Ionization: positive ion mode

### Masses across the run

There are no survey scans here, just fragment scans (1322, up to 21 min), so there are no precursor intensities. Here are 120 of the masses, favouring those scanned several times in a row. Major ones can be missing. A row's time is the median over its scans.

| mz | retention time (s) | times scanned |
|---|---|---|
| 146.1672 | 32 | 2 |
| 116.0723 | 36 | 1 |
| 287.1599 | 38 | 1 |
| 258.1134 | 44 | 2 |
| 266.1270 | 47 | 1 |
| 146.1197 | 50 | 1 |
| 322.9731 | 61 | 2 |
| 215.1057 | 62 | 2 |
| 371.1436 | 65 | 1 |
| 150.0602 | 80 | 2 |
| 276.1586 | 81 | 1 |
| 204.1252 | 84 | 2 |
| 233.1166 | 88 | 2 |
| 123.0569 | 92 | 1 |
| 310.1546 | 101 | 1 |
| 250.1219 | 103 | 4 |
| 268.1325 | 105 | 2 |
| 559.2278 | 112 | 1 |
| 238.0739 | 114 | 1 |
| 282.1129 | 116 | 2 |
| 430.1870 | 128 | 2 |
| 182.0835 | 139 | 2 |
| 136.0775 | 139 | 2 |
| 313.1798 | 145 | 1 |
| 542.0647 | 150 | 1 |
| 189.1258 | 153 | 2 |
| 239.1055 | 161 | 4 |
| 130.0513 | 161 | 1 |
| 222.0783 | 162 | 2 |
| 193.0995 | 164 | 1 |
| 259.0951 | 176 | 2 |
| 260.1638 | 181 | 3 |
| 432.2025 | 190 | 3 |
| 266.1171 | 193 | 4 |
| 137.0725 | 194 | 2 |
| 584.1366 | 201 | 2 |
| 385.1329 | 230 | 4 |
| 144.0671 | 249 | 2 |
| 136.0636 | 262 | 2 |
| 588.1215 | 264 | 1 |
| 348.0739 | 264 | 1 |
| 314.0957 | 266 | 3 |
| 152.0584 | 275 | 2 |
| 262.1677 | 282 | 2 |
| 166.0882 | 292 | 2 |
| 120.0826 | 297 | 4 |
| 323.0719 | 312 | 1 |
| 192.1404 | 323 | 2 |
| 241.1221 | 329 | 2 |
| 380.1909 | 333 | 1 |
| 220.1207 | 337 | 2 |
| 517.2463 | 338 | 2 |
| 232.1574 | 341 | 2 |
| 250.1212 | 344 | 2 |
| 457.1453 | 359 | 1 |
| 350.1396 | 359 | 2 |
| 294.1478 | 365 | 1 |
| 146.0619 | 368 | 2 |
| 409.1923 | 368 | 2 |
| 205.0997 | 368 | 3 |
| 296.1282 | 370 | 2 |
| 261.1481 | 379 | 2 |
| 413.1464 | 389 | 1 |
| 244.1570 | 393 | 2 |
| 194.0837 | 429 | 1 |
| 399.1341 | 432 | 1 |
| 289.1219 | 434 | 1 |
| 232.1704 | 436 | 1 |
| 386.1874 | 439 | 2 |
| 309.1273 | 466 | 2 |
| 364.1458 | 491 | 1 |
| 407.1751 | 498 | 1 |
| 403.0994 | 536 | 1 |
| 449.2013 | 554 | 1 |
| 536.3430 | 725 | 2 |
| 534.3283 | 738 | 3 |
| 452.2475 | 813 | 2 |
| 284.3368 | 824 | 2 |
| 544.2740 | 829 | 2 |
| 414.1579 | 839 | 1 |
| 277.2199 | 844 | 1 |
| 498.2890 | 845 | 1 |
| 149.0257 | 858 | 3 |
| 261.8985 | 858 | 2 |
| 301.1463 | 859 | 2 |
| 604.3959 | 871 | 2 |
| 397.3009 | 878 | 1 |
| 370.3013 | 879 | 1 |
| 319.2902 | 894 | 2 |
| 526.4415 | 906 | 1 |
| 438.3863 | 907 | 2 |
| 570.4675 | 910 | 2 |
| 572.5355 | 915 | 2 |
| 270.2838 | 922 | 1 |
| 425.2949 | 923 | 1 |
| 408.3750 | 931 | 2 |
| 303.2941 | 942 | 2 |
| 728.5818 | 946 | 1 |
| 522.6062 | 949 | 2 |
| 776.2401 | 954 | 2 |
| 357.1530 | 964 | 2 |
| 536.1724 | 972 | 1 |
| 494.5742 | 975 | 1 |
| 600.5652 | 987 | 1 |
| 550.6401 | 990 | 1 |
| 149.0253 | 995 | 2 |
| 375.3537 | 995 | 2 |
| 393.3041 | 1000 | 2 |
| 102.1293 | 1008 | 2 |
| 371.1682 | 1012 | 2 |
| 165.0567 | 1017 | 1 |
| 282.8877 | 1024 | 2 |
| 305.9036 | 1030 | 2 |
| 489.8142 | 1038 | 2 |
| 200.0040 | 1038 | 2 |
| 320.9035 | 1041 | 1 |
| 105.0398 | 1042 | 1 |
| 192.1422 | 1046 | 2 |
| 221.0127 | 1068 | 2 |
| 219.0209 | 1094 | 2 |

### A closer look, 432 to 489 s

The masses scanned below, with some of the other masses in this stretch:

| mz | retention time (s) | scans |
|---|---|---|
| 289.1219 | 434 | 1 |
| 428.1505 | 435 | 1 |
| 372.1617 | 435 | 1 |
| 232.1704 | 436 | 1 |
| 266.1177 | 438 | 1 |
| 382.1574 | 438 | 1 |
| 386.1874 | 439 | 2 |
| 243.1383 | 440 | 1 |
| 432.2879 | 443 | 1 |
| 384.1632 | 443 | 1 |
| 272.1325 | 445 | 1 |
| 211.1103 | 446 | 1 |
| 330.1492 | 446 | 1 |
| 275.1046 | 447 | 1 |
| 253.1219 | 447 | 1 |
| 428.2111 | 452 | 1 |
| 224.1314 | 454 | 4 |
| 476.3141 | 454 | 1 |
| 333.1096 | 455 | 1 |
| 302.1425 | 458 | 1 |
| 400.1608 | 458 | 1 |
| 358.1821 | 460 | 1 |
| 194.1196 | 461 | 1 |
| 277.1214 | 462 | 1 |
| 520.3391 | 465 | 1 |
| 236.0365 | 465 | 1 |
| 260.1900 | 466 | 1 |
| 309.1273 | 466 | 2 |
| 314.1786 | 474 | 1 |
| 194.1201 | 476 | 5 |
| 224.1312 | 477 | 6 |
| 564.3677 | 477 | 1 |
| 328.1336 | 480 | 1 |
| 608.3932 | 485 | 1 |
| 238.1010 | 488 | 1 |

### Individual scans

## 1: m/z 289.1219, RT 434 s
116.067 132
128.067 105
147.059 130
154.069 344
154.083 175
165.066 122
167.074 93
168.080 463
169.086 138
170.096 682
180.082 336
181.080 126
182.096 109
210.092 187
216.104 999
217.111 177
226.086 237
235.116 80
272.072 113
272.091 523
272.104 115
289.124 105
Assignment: Tentative composition C15H17N2O4+. Confidence 0.59.
Peak formulas, by exact mass:
- 272.091 C15H14NO4+ loss of NH3
- 226.086 C14H12NO2+ loss of CH5NO2
- 216.104 C13H14NO2+ loss of C2H3NO2
- 210.092 C14H12NO+ loss of CH5NO3
- 182.096 C13H12N+
- 180.082 C13H10N+
- 170.096 C12H12N+
- 168.080 C12H10N+
- 165.066 C8H9N2O2+

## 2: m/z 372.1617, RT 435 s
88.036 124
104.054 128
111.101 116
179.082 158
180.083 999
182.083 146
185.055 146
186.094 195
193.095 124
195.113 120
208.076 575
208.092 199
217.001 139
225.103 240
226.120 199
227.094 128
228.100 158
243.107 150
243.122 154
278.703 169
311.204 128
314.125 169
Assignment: Candidate ion formulas, none certain: C16H26N3O5S+, score 0.23.

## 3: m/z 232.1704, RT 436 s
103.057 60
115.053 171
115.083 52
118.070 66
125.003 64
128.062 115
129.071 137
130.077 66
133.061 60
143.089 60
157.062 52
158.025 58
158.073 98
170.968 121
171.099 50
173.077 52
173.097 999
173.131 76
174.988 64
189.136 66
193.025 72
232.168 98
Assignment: Tentative composition C15H22NO+. Confidence 0.88.
Peak formulas, by exact mass:
- 232.168 precursor
- 173.131 C13H17+ loss of C2H5NO
- 173.097 C12H13O+ loss of C3H9N
- 129.071 C10H9+
- 115.053 C9H7+

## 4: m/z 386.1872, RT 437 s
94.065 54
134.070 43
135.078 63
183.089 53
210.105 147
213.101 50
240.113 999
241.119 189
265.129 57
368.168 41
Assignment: Not annotated.

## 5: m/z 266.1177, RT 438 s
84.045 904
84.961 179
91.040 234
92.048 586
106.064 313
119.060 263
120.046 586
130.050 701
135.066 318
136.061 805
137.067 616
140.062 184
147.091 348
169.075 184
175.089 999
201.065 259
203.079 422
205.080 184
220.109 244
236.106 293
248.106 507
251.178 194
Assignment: Mass differences fit H2O to 248.106, CH2O to 236.106, CH2O2 to 220.109.

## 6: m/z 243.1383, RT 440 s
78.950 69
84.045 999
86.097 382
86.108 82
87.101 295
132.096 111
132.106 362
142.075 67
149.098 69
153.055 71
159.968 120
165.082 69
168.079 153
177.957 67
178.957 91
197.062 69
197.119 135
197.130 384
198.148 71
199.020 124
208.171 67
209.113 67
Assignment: Tentative composition C11H19N2O4+. A better scan would help confirm this. Confidence 0.74.
Structure candidates for C11H18N2O4 [M+H]+, most likely first:
- Pyroglutamylleucine, CC(C)CC(NC(=O)C1CCC(=O)N1)C(=O)O 0.09
- PyroglutamylIsoleucine, CCC(C)C(NC(=O)C1CCC(=O)N1)C(=O)O 0.04
- something else 0.87
Peak formulas, by exact mass:
- 197.130 C10H17N2O2+ loss of CH2O2
- 153.055 C8H9O3+ loss of C3H10N2O
- 86.097 C5H12N+
- 84.045 C4H6NO+

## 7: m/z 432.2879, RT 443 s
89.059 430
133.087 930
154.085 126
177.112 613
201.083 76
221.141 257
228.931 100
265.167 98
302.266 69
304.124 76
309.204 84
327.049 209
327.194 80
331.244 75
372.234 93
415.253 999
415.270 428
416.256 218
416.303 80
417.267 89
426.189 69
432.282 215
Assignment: Tentative composition C18H42NO10+. A better scan would help confirm this. Confidence 0.71.
Peak formulas, by exact mass:
- 432.282 precursor
- 415.253 C18H39O10+ loss of NH3
- 304.124 C9H22NO10+
- 302.266 C17H36NO3+
- 177.112 C8H17O4+
- 154.085 C8H12NO2+
- 133.087 C6H13O3+
- 89.059 C4H9O2+

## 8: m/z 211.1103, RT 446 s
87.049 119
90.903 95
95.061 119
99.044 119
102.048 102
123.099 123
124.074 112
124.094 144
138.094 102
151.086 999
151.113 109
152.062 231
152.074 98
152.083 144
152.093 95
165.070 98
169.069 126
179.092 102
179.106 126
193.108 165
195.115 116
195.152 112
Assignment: Mass differences fit C2H4O2 to 151.086. Candidate ion formulas, none certain: C10H15N2O3+, score 0.10.

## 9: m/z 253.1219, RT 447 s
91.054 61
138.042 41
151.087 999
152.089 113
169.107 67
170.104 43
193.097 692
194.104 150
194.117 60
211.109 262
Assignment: Mass differences fit C2H2O to 211.109, C2H4O2 to 193.097. Candidate ion formulas, none certain: C12H17N2O4+, score 0.18.

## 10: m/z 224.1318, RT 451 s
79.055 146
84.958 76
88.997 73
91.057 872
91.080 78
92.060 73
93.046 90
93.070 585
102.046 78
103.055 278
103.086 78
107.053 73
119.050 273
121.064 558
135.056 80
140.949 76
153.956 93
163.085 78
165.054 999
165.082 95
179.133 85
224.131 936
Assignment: Ion formula C12H18NO3+; adduct and structure open. Confidence 1.00.
Peak formulas, by exact mass:
- 224.131 precursor
- 165.054 C9H9O3+ loss of C3H9N
- 121.064 C8H9O+
- 119.050 C8H7O+
- 103.055 C8H7+
- 93.070 C7H9+
- 79.055 C6H7+

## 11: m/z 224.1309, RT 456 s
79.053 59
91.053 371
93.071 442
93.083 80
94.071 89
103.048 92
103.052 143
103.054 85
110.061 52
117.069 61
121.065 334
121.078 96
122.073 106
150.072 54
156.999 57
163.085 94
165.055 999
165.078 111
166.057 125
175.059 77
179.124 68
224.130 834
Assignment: Ion formula C12H18NO3+; adduct and structure open. Confidence 0.92.
Peak formulas, by exact mass:
- 224.130 precursor
- 165.055 C9H9O3+ loss of C3H9N
- 121.065 C8H9O+
- 117.069 C9H9+
- 110.061 C6H8NO+
- 103.054 C8H7+
- 93.071 C7H9+
- 91.053 C7H7+
- 79.053 C6H7+

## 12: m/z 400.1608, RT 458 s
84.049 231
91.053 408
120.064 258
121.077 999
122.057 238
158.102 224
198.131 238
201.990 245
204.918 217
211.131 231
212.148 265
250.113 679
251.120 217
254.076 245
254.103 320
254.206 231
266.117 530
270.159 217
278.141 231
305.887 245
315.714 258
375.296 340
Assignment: Mass differences fit C6H10O4 to 254.103. Low-mass fragments fit 120.064 C4H10NO3+.

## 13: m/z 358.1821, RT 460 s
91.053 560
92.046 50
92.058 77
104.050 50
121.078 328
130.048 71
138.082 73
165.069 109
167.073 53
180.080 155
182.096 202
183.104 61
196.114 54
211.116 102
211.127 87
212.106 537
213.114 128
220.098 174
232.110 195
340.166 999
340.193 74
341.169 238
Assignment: Candidate ion formulas, none certain: C16H28N3O4S+, score 0.09.

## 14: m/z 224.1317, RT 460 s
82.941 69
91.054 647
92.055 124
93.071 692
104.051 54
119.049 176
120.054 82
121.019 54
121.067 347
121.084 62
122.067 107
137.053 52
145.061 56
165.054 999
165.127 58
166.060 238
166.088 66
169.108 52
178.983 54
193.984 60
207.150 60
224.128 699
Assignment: Ion formula C12H18NO3+; adduct and structure open. Confidence 1.00.
Peak formulas, by exact mass:
- 224.128 precursor
- 166.088 C9H12NO2+ loss of C3H6O
- 165.127 C11H17O+ loss of CHNO2
- 165.054 C9H9O3+ loss of C3H9N
- 121.084 C5H13O3+
- 119.049 C8H7O+
- 104.051 C7H6N+
- 93.071 C7H9+
- 91.054 C7H7+

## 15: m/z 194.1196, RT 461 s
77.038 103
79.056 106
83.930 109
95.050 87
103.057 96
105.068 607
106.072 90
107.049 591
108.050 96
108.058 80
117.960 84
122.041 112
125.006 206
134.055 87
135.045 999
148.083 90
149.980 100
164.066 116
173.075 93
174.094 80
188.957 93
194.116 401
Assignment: Ion formula C11H16NO2+; adduct and structure open. Confidence 1.00.
Peak formulas, by exact mass:
- 194.116 precursor
- 135.045 C8H7O2+ loss of C3H9N
- 107.049 C7H7O+ loss of C4H9NO
- 105.068 C8H9+ loss of C3H7NO2
- 95.050 C6H7O+ loss of C5H9NO
- 79.056 C6H7+
- 77.038 C6H5+

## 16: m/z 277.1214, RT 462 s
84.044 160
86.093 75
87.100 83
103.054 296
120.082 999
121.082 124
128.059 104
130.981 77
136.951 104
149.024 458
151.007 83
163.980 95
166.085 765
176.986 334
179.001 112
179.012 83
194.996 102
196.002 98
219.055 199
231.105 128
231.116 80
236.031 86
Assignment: Likely formula C14H16N2O4 ([M+H]+, ion C14H17N2O4+). Confidence 0.81. Likely class: Carboxylic acids and derivatives.
Peak formulas, by exact mass:
- 166.085 C9H12NO2+
- 149.024 C8H5O3+
- 120.082 C8H10N+
- 103.054 C8H7+
- 84.044 C4H6NO+

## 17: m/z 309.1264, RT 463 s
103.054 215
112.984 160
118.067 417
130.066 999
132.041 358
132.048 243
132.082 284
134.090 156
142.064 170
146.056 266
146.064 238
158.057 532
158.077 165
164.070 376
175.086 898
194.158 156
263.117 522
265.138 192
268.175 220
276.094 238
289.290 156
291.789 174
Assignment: Mass differences fit CH2O2 to 263.117.

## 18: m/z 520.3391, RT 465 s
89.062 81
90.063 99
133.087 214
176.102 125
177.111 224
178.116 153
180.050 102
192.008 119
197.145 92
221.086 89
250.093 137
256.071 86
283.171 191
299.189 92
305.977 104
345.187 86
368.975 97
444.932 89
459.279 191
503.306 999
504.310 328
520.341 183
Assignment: Mass differences fit NH3 to 503.306. Low-mass fragments fit 89.062 C4H9O2+.

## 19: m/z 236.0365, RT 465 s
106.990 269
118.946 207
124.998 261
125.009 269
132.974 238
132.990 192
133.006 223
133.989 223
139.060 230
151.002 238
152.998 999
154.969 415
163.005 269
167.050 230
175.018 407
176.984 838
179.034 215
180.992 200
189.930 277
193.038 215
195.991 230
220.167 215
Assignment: Tentative composition C14H6NO3+. Possibly formed in the source. Some main peaks are unassigned, so the spectrum may be mixed.

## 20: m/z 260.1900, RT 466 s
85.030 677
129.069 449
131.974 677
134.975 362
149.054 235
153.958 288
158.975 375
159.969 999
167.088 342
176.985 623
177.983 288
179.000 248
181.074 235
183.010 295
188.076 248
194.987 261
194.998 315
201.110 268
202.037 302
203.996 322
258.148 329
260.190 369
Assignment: Low-mass fragments fit 85.030 C4H5O2+.

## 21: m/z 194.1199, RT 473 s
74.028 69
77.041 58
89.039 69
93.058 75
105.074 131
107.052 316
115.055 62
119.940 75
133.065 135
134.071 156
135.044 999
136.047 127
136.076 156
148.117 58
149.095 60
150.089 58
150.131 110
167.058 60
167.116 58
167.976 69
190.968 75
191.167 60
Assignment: Likely formula C11H15NO2 ([M+H]+, ion C11H16NO2+). Confidence 0.91.
Peak formulas, by exact mass:
- 149.095 C10H13O+ loss of CH3NO
- 136.076 C8H10NO+ loss of C3H6O
- 135.044 C8H7O2+ loss of C3H9N
- 133.065 C9H9O+ loss of C2H7NO
- 115.055 C9H7+
- 89.039 C7H5+

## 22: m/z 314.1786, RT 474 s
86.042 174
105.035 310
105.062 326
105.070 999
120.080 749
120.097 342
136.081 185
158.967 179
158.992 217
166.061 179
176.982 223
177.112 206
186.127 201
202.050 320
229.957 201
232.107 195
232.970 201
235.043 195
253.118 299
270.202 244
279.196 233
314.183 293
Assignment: Tentative composition C19H24NO3+. Some main peaks are unassigned, so the spectrum may be mixed.

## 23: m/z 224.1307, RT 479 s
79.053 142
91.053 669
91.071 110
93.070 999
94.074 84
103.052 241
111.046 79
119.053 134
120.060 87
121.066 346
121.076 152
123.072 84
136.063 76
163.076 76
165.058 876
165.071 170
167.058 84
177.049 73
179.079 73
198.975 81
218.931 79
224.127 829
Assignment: Ion formula C12H18NO3+; adduct and structure open. A better scan would help confirm this. Confidence 0.97.
Peak formulas, by exact mass:
- 224.127 precursor
- 163.076 C10H11O2+ loss of C2H7NO
- 121.066 C8H9O+
- 103.052 C8H7+
- 93.070 C7H9+
- 91.053 C7H7+
- 79.053 C6H7+

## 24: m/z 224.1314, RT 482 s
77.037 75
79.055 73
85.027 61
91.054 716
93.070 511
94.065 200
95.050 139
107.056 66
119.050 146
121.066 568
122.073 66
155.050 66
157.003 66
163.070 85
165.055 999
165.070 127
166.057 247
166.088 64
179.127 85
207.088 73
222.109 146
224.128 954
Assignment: Ion formula C12H18NO3+; adduct and structure open. Confidence 1.00.
Peak formulas, by exact mass:
- 224.128 precursor
- 166.088 C9H12NO2+ loss of C3H6O
- 165.055 C9H9O3+ loss of C3H9N
- 121.066 C8H9O+
- 119.050 C8H7O+
- 95.050 C6H7O+
- 94.065 C6H8N+
- 93.070 C7H9+
- 91.054 C7H7+
- 85.027 C4H5O2+
- 79.055 C6H7+
- 77.037 C6H5+

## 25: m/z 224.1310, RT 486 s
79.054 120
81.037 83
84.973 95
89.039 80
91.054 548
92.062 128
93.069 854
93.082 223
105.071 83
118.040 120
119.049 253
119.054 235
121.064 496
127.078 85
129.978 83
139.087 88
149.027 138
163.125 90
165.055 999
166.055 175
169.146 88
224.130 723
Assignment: Ion formula C12H18NO3+; adduct and structure open. Confidence 1.00.
Peak formulas, by exact mass:
- 224.130 precursor
- 165.055 C9H9O3+ loss of C3H9N
- 121.064 C8H9O+
- 119.049 C8H7O+
- 105.071 C8H9+
- 93.069 C7H9+
- 91.054 C7H7+
- 89.039 C7H5+
- 79.054 C6H7+

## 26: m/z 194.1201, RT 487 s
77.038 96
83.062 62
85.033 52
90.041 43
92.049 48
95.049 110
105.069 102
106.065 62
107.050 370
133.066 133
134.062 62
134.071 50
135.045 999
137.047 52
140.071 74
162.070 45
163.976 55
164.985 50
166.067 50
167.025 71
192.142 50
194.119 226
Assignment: Ion formula C11H16NO2+; adduct and structure open. Confidence 0.99.
Peak formulas, by exact mass:
- 194.119 precursor
- 140.071 C7H10NO2+ loss of C4H6
- 135.045 C8H7O2+ loss of C3H9N
- 134.062 C8H8NO+ loss of C3H8O
- 133.066 C9H9O+ loss of C2H7NO
- 107.050 C7H7O+ loss of C4H9NO
- 106.065 C7H8N+ loss of C4H8O2
- 105.069 C8H9+ loss of C3H7NO2
- 95.049 C6H7O+ loss of C5H9NO
- 92.049 C6H6N+
- 77.038 C6H5+

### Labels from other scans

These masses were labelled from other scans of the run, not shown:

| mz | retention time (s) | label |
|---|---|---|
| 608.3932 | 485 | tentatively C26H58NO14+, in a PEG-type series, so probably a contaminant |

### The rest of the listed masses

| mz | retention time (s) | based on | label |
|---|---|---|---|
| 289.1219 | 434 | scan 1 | tentatively C15H17N2O4+ |
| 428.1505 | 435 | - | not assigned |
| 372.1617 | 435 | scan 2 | not assigned |
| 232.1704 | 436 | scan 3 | tentatively C15H22NO+ |
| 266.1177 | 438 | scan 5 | not assigned |
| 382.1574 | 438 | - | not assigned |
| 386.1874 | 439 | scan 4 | not assigned |
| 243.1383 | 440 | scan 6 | tentatively C11H19N2O4+ |
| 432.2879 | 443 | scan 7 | tentatively C18H42NO10+, in a PEG-type series, so probably a contaminant |
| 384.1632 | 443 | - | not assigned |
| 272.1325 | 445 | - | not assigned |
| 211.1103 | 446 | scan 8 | not assigned |
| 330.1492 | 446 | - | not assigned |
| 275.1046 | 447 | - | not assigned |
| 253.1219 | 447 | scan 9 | not assigned |
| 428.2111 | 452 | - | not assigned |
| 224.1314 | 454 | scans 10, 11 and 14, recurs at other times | C12H18NO3+ (perhaps background, or a peak's tail) |
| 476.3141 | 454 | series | probably a PEG-type polymer or detergent, in a series 44.026 Da apart in neutral mass |
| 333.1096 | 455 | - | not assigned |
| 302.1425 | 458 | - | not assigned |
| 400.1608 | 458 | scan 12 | not assigned |
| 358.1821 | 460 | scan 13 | not assigned |
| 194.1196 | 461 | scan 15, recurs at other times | C11H16NO2+ (perhaps background, or a peak's tail) |
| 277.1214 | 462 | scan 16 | probably C14H16N2O4 [M+H]+ |
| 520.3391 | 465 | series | probably a PEG-type polymer or detergent, in a series 44.026 Da apart in neutral mass |
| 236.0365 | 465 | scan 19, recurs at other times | tentatively C14H6NO3+ (the spectrum may be mixed) (perhaps background, or a peak's tail) |
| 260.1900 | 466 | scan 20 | not assigned |
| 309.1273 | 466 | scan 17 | not assigned |
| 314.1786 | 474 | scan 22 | tentatively C19H24NO3+ (the spectrum may be mixed) |
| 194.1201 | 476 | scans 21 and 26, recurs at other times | probably C11H15NO2 [M+H]+ (perhaps background, or a peak's tail) |
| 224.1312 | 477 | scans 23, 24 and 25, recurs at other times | probably C12H18NO3+ (perhaps background, or a peak's tail) |
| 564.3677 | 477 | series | probably a PEG-type polymer or detergent, in a series 44.026 Da apart in neutral mass |
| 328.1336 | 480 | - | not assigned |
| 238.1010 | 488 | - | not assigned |